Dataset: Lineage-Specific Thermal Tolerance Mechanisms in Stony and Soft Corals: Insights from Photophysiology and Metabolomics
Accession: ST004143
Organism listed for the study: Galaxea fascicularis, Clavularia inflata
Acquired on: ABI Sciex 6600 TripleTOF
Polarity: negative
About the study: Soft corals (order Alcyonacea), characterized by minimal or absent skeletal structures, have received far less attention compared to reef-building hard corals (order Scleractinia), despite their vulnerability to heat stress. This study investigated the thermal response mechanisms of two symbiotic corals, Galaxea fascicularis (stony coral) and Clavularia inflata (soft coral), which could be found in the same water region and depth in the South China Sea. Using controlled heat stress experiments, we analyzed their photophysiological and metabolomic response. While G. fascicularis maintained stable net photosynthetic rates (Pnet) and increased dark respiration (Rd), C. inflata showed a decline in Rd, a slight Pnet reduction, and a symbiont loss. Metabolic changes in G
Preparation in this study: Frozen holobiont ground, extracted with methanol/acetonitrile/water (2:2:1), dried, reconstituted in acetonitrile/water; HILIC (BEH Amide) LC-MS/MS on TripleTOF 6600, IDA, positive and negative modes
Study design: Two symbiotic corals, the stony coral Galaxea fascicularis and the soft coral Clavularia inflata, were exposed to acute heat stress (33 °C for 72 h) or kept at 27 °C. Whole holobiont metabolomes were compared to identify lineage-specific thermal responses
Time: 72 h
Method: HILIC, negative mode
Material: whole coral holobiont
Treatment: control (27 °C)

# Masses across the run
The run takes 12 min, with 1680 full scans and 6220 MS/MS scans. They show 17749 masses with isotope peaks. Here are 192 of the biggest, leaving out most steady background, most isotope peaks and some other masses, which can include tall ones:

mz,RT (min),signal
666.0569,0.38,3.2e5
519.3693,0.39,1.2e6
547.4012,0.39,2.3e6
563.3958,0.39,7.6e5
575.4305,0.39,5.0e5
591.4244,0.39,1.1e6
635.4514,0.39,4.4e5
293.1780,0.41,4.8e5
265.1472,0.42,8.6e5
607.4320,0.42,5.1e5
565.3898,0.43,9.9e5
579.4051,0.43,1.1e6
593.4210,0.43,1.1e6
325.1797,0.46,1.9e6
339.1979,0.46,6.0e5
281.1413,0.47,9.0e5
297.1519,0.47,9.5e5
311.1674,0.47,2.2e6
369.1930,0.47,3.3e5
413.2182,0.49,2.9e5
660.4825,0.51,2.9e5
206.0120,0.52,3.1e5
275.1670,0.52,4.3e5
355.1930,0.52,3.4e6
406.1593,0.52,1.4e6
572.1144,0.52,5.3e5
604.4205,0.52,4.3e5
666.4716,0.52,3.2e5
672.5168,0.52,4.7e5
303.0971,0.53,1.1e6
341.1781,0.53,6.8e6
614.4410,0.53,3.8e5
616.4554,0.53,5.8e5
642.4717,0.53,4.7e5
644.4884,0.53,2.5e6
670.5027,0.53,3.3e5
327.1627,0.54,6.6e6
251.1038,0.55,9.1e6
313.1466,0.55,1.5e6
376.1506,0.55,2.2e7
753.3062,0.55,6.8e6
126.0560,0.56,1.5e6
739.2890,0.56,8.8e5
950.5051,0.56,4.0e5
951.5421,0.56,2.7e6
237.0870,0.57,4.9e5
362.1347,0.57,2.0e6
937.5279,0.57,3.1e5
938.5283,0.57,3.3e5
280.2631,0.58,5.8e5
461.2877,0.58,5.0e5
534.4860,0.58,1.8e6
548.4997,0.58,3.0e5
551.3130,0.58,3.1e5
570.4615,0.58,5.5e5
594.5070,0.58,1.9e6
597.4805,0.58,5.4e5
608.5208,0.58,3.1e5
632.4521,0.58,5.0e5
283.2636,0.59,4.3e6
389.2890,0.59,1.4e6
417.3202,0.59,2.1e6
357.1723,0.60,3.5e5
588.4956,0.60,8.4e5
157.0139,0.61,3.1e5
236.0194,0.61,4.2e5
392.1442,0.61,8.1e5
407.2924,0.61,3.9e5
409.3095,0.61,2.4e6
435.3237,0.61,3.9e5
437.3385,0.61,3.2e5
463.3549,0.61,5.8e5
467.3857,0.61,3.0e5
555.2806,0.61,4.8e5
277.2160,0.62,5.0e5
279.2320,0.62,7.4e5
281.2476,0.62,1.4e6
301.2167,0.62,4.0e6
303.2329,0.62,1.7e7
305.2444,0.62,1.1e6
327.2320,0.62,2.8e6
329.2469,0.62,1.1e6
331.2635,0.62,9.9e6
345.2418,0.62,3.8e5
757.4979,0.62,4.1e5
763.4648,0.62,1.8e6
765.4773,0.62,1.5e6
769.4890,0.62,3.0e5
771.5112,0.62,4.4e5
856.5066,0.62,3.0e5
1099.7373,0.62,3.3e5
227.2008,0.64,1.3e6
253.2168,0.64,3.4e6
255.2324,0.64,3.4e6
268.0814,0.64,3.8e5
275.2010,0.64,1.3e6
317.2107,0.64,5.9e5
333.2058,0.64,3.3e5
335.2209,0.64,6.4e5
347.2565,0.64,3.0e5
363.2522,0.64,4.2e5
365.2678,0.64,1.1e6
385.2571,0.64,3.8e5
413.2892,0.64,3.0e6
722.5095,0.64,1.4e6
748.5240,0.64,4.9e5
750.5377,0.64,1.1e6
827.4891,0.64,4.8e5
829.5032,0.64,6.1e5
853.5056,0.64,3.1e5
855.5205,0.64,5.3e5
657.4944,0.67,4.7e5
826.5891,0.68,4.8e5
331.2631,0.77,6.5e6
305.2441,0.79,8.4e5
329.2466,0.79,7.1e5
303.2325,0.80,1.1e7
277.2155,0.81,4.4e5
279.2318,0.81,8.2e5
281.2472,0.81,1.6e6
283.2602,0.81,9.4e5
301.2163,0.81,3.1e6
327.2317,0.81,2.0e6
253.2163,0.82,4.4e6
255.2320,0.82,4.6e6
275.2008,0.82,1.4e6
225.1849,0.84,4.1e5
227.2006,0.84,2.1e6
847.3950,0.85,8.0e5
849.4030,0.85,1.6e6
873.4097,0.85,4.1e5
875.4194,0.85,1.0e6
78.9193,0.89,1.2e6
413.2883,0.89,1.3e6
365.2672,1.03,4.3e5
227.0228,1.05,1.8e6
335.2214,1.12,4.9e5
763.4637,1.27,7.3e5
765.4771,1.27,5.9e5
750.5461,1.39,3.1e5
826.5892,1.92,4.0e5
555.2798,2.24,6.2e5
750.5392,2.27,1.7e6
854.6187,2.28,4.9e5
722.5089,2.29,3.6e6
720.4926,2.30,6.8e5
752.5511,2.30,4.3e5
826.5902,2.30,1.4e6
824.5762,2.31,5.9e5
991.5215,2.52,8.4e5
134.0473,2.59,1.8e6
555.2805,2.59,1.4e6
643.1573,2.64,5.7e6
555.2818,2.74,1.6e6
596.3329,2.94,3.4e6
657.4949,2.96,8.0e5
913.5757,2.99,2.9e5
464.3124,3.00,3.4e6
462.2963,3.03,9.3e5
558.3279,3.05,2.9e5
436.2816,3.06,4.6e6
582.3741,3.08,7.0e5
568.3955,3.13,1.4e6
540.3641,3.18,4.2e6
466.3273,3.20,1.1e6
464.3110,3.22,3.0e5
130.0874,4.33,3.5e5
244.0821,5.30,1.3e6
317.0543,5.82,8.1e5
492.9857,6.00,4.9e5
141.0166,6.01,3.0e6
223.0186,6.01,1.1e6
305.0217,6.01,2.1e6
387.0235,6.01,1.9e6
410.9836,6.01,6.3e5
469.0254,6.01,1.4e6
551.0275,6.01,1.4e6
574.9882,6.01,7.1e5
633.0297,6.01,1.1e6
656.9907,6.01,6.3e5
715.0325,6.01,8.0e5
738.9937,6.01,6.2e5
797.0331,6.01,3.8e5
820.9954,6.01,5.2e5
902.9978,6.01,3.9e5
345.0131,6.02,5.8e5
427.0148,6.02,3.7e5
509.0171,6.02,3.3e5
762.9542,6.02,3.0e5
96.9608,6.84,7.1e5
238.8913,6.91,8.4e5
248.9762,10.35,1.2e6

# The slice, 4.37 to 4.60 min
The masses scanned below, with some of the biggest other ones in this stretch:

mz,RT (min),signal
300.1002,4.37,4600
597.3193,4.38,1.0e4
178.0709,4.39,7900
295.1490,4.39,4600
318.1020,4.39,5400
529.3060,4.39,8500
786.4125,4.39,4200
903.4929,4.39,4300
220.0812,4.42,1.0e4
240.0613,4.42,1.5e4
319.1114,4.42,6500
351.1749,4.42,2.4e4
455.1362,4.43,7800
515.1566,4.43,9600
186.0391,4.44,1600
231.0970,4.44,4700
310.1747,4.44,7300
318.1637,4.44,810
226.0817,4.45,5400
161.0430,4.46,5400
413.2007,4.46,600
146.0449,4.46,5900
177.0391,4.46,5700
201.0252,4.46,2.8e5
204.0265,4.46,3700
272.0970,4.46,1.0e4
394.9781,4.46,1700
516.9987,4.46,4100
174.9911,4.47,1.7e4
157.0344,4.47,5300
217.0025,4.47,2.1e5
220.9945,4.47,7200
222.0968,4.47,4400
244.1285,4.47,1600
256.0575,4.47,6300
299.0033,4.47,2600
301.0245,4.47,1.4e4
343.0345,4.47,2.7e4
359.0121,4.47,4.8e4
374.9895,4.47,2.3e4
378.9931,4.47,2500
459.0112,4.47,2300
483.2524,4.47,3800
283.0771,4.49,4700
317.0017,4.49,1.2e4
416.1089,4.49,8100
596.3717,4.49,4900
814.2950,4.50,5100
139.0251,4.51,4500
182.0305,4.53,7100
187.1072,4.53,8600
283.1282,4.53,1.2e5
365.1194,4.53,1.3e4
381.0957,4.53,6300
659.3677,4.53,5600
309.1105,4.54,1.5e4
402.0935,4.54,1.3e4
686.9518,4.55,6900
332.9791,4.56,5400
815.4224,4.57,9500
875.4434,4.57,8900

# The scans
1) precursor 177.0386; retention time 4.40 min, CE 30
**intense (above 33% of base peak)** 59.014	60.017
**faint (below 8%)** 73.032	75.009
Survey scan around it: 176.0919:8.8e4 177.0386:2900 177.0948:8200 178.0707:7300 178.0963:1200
Best ion formula, uncertain: C6H9O6-. (p = 0.68) The spectrum may be mixed.
Annotated peaks:
  59.014 C2H3O2-

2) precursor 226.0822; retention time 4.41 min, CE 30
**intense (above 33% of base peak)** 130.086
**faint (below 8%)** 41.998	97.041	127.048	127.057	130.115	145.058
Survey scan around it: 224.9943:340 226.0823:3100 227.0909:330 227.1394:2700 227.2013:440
Formula candidates: C9H12N3O4-, score 0.73. The first would be C9H13N3O4 as [M-H]-. Assuming C9H12N3O4-: peaks explained: 130.086 C6H12NO2-, 97.041 C4H5N2O-.

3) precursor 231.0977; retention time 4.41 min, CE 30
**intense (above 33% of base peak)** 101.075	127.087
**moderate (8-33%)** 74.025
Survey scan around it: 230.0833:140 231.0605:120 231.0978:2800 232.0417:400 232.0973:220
Best ion formula, uncertain: C9H15N2O5-. Much of the strong signal is not assigned to this ion.

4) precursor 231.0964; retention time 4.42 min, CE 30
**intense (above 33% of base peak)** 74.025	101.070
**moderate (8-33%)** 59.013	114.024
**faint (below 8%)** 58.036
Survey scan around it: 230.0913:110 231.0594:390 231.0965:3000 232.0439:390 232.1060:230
C9H15N2O5-; most likely C9H16N2O5 as [M-H]-. No structure assigned. (p = 0.77). Class: Carboxylic acids and derivatives. A better scan would help confirm this.
Annotated peaks:
  101.070 C4H9N2O-
  74.025 C2H4NO2-
  59.013 C2H3O2-

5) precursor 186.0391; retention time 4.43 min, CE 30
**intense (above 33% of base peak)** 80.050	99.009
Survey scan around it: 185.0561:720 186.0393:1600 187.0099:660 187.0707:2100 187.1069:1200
Best ion formula, uncertain: C7H8NO5-. A better scan would help confirm this. (p = 0.70).
Annotated peaks:
  99.009 C4H3O3- (loss of C3H5NO2)
  80.050 C5H6N-

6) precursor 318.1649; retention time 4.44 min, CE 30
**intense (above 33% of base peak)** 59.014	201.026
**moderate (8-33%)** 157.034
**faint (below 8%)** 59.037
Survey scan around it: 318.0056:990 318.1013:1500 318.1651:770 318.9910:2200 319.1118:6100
Best ion formula, uncertain: C13H24N3O6-. This ion alone may not settle the call. (p = 0.74) The spectrum may be mixed.
Annotated peaks:
  59.014 C2H3O2-

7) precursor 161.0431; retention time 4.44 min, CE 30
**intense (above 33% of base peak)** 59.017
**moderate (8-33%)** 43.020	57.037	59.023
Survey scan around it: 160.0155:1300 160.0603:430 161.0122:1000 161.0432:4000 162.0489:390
C6H9O5-; most likely C6H10O5 as [M-H]-. No structure assigned. Much of the strong signal is not assigned to this ion.

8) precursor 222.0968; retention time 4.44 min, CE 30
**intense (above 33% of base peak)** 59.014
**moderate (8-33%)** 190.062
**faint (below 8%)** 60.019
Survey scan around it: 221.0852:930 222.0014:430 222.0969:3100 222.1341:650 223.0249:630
The ion is C8H16NO6-. A better scan would help confirm this. (p = 0.97).
Annotated peaks:
  59.014 C2H3O2-

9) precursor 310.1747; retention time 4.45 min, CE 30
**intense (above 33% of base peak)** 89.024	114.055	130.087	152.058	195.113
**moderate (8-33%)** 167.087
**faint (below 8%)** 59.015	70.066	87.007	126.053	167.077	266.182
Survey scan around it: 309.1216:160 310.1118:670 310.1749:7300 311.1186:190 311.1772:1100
[M-H]- of C15H25N3O4; probably Val-pro-pro, CC(C)C(N)C(=O)N1CCCC1C(=O)N1CCCC1C(=O)O or a near isomer. (p = 0.73).
Annotated peaks:
  195.113 C10H15N2O2-
  167.087 C13H11-
  130.087 C6H12NO2-
  114.055 C5H8NO2-
  89.024 C3H5O3-
  59.015 C2H3O2-

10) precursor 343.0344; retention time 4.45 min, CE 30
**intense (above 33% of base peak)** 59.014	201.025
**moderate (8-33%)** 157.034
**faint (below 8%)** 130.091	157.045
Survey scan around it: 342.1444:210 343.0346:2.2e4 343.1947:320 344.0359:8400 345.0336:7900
Low-mass fragments fit 59.014 C2H3O2-.

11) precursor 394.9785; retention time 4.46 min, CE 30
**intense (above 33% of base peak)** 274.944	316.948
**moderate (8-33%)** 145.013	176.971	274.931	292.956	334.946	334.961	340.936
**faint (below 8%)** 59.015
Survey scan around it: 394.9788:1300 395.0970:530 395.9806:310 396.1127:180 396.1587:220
Likely inorganic or metal-containing ion. (p = 0.80)

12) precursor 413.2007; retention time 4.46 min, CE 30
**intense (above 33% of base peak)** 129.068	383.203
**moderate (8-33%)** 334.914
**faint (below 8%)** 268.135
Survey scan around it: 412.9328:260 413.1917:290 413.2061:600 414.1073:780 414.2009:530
Best ion formula, uncertain: C23H29N2O5-. A better scan would help confirm this. Much of the strong signal is not assigned to this ion.

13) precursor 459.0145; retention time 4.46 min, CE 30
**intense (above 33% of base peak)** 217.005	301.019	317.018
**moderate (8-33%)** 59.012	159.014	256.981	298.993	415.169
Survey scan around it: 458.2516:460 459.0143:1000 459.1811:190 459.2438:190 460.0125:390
Low-mass fragments fit 59.012 C2H3O2-. Formula candidates: C16H15N2O10S2-, score 0.12.

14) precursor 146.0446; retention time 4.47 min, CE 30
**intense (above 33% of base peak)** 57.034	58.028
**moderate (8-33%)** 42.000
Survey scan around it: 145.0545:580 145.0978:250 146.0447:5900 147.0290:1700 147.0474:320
C5H8NO4-; most likely C5H9NO4 as [M-H]-. No structure assigned. (p = 0.91).
Annotated peaks:
  58.028 C2H4NO- (loss of C3H4O3)
  57.034 C3H5O- (loss of C2H3NO3)
  42.000 CNO-
Ranked candidates for C5H9NO4 [M-H]-:
  N-acetylserine, CC(=O)NC(CO)C(=O)O: 13%
  CC(=O)NC(C=O)C(O)O (in silico): 10%
  other: 77%

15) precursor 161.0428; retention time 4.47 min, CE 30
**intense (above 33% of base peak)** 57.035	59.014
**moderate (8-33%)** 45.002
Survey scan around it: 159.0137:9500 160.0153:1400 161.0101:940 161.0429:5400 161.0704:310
Best ion formula, uncertain: C6H9O5-. (p = 0.60).
Annotated peaks:
  59.014 C2H3O2-
  57.035 C3H5O-
Ranked candidates for C6H10O5 [M-H]-:
  Meglutol, CC(O)(CC(=O)O)CC(=O)O: 37%
  other: 63%

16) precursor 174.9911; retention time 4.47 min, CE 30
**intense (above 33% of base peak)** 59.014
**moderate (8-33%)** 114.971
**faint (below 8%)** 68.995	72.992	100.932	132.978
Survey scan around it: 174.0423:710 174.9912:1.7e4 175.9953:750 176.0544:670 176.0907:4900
Mass differences fit C2H4O2 to 114.971. Low-mass fragments fit 59.014 C2H3O2-. Formula candidates: C4H4N2O4P-, score 0.19.

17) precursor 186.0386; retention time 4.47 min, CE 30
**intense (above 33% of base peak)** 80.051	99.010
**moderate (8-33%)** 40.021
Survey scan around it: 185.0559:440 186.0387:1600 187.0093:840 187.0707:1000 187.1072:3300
Best ion formula, uncertain: C7H8NO5-. A better scan would help confirm this. (p = 0.70).
Annotated peaks:
  99.010 C4H3O3- (loss of C3H5NO2)
  80.051 C5H6N-
  40.021 C2H2N-

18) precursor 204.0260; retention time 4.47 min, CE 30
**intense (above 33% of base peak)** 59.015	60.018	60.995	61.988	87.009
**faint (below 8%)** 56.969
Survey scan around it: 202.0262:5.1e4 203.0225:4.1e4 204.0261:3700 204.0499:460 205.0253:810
Low-mass fragments fit 87.009 C3H3O3-.

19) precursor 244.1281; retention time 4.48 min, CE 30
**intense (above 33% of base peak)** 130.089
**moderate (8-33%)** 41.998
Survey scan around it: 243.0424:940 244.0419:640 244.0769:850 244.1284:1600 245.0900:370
The ion is C10H18N3O4-. A better scan would help confirm this. Much of the strong signal is not assigned to this ion. The spectrum may be mixed.

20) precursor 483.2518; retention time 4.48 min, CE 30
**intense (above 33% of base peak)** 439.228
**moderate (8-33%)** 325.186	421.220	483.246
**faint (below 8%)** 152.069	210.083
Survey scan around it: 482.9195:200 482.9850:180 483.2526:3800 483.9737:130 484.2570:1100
Formula candidates: C20H39N2O11-, score 0.30.

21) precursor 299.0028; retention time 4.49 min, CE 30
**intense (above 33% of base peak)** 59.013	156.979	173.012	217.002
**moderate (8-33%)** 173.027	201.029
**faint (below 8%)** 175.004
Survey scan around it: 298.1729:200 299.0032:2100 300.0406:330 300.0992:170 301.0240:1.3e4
Mass differences fit H3PO4 to 201.029. Low-mass fragments fit 59.013 C2H3O2-.

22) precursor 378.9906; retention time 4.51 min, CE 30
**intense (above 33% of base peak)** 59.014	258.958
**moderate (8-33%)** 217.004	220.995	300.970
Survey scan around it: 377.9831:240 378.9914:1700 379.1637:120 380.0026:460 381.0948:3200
Likely inorganic or metal-containing ion. A better scan would help confirm this. (p = 0.78)

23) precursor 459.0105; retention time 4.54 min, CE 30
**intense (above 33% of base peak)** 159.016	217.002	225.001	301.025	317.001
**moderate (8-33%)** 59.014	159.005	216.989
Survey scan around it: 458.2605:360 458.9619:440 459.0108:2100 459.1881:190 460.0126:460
Low-mass fragments fit 59.014 C2H3O2-. Formula candidates: C18H16ClO10S-, score 0.09.

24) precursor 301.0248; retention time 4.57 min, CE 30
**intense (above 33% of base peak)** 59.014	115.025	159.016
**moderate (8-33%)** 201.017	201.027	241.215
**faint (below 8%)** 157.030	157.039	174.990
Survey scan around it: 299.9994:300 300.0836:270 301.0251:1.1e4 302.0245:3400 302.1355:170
Low-mass fragments fit 59.014 C2H3O2-. Formula candidates: C9H9N4O6S-, score 0.23.

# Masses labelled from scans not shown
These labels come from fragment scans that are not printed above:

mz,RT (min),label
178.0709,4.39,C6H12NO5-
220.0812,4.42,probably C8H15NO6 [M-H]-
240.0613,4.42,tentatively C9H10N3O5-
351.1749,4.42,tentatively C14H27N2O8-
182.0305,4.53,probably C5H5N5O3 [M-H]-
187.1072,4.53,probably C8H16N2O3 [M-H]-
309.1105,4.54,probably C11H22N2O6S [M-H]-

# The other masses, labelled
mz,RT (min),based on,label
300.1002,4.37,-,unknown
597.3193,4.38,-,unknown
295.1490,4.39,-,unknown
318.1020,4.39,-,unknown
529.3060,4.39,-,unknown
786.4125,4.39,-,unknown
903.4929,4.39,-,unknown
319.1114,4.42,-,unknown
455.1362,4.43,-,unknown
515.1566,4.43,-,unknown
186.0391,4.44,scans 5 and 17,tentatively C7H8NO5-
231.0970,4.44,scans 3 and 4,probably C9H16N2O5 [M-H]-
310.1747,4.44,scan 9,"likely Val-pro-pro or an isomer, C15H25N3O4 [M-H]-"
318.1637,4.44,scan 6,tentatively C13H24N3O6- (the spectrum may be mixed)
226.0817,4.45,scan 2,unknown
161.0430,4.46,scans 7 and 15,probably C6H10O5 [M-H]- (the spectrum may be mixed)
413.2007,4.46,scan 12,tentatively C23H29N2O5- (the spectrum may be mixed)
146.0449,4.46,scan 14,probably C5H9NO4 [M-H]-
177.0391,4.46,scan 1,tentatively C6H9O6- (the spectrum may be mixed)
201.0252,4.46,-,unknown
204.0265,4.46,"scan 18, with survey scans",probably an isotope peak of 201.0252
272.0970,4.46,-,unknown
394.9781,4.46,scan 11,probably an inorganic or metal-containing ion
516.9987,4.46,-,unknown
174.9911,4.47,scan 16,unknown
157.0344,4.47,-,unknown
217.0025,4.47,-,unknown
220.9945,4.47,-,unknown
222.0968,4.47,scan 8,probably C8H16NO6-
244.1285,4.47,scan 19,probably C10H18N3O4- (the spectrum may be mixed)
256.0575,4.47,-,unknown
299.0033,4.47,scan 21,unknown
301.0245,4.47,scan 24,unknown
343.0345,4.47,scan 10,unknown
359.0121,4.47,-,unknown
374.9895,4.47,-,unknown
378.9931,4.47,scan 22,probably an inorganic or metal-containing ion
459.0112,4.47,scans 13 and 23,unknown
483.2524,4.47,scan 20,unknown
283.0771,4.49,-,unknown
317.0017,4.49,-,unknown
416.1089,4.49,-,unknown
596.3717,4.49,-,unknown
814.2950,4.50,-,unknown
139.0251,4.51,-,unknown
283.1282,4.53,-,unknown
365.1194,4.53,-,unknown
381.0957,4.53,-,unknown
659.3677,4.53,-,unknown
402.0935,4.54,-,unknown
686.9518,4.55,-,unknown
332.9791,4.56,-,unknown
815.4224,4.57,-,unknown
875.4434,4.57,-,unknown